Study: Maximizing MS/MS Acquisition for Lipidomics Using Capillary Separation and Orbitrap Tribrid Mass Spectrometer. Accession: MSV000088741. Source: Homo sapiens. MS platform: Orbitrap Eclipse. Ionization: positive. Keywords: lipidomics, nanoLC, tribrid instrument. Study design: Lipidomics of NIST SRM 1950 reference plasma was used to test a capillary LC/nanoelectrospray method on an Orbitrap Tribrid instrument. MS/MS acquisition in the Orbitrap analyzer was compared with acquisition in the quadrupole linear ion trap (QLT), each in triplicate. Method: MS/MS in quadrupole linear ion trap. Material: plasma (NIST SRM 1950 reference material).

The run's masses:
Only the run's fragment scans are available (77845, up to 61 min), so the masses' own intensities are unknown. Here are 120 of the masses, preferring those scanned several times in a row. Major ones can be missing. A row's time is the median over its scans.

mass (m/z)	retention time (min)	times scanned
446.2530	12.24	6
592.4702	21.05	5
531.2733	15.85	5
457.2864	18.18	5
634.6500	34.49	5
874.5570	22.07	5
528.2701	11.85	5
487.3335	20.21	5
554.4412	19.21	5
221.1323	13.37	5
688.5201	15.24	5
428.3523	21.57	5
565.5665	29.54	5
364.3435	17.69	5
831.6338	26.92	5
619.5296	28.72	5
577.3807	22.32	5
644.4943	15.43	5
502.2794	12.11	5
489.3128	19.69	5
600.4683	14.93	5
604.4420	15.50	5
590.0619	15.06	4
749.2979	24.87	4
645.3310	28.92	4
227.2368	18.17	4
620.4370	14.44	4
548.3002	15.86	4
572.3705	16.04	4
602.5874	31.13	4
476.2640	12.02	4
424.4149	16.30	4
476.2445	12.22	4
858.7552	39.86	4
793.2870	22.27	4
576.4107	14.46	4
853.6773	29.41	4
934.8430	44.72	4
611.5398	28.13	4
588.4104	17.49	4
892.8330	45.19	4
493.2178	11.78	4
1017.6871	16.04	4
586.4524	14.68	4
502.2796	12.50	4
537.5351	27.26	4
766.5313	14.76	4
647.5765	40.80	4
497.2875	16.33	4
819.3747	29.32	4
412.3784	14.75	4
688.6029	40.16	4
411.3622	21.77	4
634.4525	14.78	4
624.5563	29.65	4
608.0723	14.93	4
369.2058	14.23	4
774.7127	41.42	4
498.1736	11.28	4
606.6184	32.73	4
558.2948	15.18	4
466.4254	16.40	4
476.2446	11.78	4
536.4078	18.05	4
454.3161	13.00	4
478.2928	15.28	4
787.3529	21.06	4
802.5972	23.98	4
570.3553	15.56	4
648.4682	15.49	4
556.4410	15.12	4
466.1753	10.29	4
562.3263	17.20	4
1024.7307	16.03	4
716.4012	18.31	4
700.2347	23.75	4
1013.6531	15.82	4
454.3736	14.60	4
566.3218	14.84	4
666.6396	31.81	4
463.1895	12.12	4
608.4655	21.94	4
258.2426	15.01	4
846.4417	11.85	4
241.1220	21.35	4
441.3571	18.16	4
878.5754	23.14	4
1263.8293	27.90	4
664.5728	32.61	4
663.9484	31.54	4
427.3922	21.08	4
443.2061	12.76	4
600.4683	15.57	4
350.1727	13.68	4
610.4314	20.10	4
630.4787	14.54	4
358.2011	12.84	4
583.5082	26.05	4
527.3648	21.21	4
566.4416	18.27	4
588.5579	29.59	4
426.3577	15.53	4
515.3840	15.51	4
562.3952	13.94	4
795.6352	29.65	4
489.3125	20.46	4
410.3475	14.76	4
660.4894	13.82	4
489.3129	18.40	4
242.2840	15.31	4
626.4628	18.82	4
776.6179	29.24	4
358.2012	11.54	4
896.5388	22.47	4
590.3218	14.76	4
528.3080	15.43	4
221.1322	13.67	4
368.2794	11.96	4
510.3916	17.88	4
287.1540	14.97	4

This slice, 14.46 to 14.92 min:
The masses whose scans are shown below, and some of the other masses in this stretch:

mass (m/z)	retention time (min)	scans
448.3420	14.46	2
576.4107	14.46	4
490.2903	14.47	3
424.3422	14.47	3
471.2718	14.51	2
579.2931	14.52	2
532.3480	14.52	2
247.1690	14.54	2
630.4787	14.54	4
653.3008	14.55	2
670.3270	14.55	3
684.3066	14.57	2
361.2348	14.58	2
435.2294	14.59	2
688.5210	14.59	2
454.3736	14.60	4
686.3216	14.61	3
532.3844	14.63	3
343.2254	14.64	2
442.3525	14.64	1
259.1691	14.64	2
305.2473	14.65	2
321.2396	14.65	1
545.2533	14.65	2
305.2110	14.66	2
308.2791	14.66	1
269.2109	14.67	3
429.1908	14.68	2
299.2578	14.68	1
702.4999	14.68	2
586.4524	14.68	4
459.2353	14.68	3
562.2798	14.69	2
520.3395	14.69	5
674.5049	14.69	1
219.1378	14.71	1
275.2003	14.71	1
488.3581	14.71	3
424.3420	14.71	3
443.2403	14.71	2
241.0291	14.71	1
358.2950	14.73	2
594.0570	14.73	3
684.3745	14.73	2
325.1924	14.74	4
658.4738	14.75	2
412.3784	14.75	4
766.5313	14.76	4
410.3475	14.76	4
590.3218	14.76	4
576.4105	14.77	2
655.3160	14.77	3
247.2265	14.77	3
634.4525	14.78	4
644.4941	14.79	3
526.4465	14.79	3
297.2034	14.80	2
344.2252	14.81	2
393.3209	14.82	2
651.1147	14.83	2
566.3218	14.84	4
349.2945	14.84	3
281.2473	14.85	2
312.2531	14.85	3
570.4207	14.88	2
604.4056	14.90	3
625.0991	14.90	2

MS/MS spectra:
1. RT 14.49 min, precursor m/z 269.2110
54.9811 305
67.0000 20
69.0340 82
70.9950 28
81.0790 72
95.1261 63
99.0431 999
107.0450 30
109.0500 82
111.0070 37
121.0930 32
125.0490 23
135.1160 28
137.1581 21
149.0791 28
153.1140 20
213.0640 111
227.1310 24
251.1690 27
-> Best ion formula, uncertain: C16H29O3+.
Peaks:
99.0431 C5H7O2+
69.0340 C4H5O+

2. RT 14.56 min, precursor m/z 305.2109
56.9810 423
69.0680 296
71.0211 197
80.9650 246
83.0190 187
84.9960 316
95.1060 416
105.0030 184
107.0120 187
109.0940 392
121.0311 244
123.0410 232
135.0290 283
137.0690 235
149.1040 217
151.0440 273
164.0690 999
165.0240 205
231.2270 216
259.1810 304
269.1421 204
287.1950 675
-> Best ion formula, uncertain: C19H29O3+. Much of the strong signal is not assigned to this ion.

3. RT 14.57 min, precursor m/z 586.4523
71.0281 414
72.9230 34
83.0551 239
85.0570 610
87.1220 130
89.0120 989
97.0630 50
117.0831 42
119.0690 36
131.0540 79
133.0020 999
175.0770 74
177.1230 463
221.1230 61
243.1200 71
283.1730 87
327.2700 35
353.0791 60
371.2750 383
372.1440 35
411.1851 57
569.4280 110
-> Ion formula C29H64NO10+; adduct and structure open. This scan alone may not settle the call.

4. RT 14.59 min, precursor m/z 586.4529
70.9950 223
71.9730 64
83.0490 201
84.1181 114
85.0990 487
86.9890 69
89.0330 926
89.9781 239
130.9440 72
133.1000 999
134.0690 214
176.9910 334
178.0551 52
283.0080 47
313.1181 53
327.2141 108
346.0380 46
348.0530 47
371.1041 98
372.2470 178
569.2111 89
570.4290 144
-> Ion formula C29H64NO10+; adduct and structure open. This scan alone may not settle the call. Much of the strong signal is not assigned to this ion.

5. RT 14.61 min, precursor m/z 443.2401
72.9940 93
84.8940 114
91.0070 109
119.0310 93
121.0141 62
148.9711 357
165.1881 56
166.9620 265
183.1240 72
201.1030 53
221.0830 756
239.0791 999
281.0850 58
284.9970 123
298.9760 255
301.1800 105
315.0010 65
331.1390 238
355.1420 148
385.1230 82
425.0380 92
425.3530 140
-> Best ion formula, uncertain: C24H36NaO6+. This scan alone may not settle the call.

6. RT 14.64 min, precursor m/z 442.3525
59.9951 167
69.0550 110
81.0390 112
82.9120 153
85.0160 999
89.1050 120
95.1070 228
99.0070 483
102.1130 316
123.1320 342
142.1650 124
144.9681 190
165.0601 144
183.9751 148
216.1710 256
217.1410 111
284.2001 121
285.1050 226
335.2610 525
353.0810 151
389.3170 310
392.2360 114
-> Best ion formula, uncertain: C25H48NO5+.

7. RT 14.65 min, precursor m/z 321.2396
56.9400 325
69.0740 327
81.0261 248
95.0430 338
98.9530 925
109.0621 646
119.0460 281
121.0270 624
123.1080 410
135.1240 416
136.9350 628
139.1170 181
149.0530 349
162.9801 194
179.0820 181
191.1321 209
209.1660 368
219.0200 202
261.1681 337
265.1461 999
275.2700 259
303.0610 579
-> Best ion formula, uncertain: C18H34NaO3+. Another ion of the same compound would help confirm this.

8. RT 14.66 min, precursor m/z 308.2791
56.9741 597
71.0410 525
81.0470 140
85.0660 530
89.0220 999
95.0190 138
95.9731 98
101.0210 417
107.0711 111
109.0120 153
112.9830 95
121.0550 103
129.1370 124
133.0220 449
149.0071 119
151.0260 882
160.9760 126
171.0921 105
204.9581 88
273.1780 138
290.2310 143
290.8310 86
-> No formula scored well. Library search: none.

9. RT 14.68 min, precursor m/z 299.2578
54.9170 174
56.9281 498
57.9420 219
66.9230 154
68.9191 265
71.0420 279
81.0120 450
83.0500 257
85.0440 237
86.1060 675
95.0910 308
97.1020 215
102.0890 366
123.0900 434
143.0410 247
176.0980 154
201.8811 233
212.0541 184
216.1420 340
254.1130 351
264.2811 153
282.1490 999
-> Best ion formula, uncertain: C18H35O3+. This scan alone may not settle the call. Much of the strong signal is not assigned to this ion.

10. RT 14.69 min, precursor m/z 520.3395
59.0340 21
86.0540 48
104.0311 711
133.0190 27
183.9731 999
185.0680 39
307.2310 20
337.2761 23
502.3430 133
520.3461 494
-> Best ion formula, uncertain: C26H51NO7P+. This scan alone may not settle the call. Much of the strong signal is not assigned to this ion.

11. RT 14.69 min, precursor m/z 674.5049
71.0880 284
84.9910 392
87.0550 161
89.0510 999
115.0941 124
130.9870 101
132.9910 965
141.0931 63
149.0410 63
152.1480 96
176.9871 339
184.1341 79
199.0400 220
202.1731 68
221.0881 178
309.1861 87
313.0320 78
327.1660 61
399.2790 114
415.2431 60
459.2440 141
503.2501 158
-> Ion formula C33H72NO12+; adduct and structure open. This scan alone may not settle the call. Much of the strong signal is not assigned to this ion.

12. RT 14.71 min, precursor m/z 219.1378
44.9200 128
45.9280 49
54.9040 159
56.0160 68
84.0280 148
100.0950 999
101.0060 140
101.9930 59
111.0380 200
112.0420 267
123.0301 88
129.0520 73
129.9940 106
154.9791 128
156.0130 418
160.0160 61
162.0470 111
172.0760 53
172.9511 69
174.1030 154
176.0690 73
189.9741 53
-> Best ion formula, uncertain: C14H19O2+. Another ion of the same compound would help confirm this. Much of the strong signal is not assigned to this ion.

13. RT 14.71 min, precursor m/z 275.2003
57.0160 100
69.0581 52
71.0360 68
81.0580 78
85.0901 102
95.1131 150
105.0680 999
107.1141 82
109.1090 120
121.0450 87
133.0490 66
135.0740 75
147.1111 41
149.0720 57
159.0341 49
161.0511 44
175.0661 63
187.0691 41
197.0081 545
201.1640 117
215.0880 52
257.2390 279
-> Best ion formula, uncertain: C18H27O2+. This spectrum alone may not be enough to confirm it. Much of the strong signal is not assigned to this ion.

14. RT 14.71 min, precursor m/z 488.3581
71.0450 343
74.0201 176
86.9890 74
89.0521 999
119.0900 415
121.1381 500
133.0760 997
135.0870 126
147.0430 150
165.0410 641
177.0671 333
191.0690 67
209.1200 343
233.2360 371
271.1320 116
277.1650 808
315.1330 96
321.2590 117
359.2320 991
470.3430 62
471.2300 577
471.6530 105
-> Ion formula C26H50NO7+; adduct and structure open. This scan alone may not settle the call. Much of the strong signal is not assigned to this ion.

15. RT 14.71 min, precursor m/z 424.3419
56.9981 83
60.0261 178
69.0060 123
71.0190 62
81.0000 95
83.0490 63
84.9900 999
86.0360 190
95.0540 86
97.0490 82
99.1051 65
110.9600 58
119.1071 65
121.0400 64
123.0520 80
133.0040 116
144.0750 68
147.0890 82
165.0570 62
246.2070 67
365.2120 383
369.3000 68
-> Ion formula C25H46NO4+; adduct and structure open. This scan alone may not settle the call. Much of the strong signal is not assigned to this ion.

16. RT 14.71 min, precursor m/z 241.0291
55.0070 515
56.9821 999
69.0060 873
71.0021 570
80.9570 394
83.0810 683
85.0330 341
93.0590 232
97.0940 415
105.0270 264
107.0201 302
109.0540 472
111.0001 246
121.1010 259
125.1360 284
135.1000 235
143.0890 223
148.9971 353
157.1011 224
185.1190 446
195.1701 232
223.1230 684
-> No formula scored well. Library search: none.

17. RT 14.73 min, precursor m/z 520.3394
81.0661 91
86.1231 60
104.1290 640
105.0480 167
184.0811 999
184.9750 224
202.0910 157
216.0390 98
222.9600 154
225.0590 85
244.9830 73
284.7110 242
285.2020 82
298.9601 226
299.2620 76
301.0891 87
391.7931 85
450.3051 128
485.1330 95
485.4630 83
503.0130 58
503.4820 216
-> Best ion formula, uncertain: C26H51NO7P+. Much of the strong signal is not assigned to this ion.

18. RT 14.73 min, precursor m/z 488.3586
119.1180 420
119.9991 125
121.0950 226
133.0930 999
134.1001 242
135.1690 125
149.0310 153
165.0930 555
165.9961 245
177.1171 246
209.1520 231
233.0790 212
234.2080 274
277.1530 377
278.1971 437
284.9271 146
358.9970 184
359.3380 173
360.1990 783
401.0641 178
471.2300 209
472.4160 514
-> Ion formula C26H50NO7+; adduct and structure open. This scan alone may not settle the call. Much of the strong signal is not assigned to this ion.

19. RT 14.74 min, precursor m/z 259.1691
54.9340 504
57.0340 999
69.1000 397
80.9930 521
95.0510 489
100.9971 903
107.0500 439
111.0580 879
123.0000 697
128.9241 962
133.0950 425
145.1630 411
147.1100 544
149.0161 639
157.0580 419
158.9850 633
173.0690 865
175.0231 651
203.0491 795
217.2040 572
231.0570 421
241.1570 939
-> Best ion formula, uncertain: C17H23O2+.

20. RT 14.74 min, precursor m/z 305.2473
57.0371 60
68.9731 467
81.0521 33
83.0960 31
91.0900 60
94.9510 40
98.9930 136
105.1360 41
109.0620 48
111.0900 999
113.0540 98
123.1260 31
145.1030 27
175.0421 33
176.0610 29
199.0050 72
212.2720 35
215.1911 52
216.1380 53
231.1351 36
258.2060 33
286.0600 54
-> Best ion formula, uncertain: C20H33O2+. This scan alone may not settle the call. Much of the strong signal is not assigned to this ion.

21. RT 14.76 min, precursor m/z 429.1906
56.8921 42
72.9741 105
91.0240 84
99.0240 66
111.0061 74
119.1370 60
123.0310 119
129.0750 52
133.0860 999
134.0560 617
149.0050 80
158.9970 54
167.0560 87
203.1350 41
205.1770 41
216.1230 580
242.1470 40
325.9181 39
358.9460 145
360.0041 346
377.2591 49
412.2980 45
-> No formula scored well. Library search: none.

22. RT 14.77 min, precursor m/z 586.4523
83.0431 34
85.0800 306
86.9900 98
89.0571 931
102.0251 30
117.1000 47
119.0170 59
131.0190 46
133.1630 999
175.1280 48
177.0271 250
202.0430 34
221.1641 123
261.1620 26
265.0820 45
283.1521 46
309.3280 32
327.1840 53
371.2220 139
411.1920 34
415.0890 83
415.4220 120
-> Ion formula C29H64NO10+; adduct and structure open. This scan alone may not settle the call. Much of the strong signal is not assigned to this ion.

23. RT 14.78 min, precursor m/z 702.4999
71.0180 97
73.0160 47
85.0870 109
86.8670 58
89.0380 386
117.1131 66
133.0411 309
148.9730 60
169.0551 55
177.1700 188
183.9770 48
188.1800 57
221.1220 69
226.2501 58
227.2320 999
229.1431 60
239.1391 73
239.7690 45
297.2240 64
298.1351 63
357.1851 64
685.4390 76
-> No formula scored well. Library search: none.

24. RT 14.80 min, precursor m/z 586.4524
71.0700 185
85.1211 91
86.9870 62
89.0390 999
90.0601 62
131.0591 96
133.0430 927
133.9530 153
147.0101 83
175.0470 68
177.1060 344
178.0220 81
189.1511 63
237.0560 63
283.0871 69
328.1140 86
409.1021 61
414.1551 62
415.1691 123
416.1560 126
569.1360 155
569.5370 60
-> Ion formula C29H64NO10+; adduct and structure open. This scan alone may not settle the call. Much of the strong signal is not assigned to this ion.

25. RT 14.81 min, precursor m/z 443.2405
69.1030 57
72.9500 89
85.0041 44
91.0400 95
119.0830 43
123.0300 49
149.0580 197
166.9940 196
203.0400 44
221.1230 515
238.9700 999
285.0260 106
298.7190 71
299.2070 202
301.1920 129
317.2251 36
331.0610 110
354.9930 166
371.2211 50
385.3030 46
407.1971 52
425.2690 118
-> Best ion formula, uncertain: C24H36NaO6+. This scan alone may not settle the call. Much of the strong signal is not assigned to this ion.

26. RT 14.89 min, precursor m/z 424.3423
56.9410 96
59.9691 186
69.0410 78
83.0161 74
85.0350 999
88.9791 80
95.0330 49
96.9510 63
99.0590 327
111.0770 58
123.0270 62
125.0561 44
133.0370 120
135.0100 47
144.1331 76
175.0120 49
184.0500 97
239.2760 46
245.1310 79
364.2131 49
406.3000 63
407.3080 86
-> Ion formula C25H46NO4+; adduct and structure open. This scan alone may not settle the call.

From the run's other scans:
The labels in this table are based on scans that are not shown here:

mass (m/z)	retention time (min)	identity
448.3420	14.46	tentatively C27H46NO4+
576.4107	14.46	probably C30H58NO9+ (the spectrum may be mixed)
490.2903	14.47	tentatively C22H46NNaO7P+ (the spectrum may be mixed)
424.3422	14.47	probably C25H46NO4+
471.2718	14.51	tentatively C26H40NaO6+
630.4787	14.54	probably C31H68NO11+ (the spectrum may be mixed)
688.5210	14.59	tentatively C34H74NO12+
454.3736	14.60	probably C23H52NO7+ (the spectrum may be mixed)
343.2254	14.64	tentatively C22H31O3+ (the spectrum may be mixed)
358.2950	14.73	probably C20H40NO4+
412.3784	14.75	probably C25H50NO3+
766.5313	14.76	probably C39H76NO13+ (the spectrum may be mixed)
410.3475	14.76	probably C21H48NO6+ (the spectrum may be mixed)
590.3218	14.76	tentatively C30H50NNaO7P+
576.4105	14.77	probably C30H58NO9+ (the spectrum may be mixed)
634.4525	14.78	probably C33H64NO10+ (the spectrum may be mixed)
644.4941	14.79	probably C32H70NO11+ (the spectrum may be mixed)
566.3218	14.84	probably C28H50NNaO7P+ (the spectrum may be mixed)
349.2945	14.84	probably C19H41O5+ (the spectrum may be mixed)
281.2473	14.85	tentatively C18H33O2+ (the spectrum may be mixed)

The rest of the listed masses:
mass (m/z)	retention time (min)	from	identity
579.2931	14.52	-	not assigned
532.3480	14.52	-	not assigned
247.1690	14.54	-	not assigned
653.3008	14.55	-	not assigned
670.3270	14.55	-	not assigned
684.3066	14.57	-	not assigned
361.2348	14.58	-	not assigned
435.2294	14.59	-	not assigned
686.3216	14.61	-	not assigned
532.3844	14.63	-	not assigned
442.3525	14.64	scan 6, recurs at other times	tentatively C25H48NO5+ (perhaps background, or a peak's tail)
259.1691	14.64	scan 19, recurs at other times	tentatively C17H23O2+ (perhaps background, or a peak's tail)
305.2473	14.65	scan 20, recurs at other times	tentatively C20H33O2+ (the spectrum may be mixed) (perhaps background, or a peak's tail)
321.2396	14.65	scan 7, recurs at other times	tentatively C18H34NaO3+ (perhaps background, or a peak's tail)
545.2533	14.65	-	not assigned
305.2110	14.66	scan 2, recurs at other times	tentatively C19H29O3+ (the spectrum may be mixed) (perhaps background, or a peak's tail)
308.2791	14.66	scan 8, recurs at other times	not assigned (perhaps background, or a peak's tail)
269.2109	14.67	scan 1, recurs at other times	tentatively C16H29O3+ (perhaps background, or a peak's tail)
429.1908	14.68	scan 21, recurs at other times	not assigned (perhaps background, or a peak's tail)
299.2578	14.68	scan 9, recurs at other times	tentatively C18H35O3+ (the spectrum may be mixed) (perhaps background, or a peak's tail)
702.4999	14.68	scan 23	not assigned
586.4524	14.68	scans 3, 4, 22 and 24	probably C29H64NO10+
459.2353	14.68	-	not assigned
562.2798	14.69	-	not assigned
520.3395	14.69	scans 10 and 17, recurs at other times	tentatively C26H51NO7P+ (the spectrum may be mixed) (perhaps background, or a peak's tail)
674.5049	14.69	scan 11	probably C33H72NO12+ (the spectrum may be mixed)
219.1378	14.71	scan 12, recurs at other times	tentatively C14H19O2+ (the spectrum may be mixed) (perhaps background, or a peak's tail)
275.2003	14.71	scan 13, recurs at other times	tentatively C18H27O2+ (the spectrum may be mixed) (perhaps background, or a peak's tail)
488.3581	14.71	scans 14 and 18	probably C26H50NO7+ (the spectrum may be mixed)
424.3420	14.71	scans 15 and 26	probably C25H46NO4+ (the spectrum may be mixed)
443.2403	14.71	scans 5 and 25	tentatively C24H36NaO6+
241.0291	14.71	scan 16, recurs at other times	not assigned (perhaps background, or a peak's tail)
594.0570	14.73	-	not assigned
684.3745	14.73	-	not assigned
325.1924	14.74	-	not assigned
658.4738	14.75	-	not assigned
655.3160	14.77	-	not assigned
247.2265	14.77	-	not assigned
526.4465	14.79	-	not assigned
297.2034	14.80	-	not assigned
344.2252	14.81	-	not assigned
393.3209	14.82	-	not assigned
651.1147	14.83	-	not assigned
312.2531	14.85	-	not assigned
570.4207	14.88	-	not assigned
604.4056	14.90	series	likely a PEG-type polymer or detergent, in a series 44.026 Da apart in neutral mass
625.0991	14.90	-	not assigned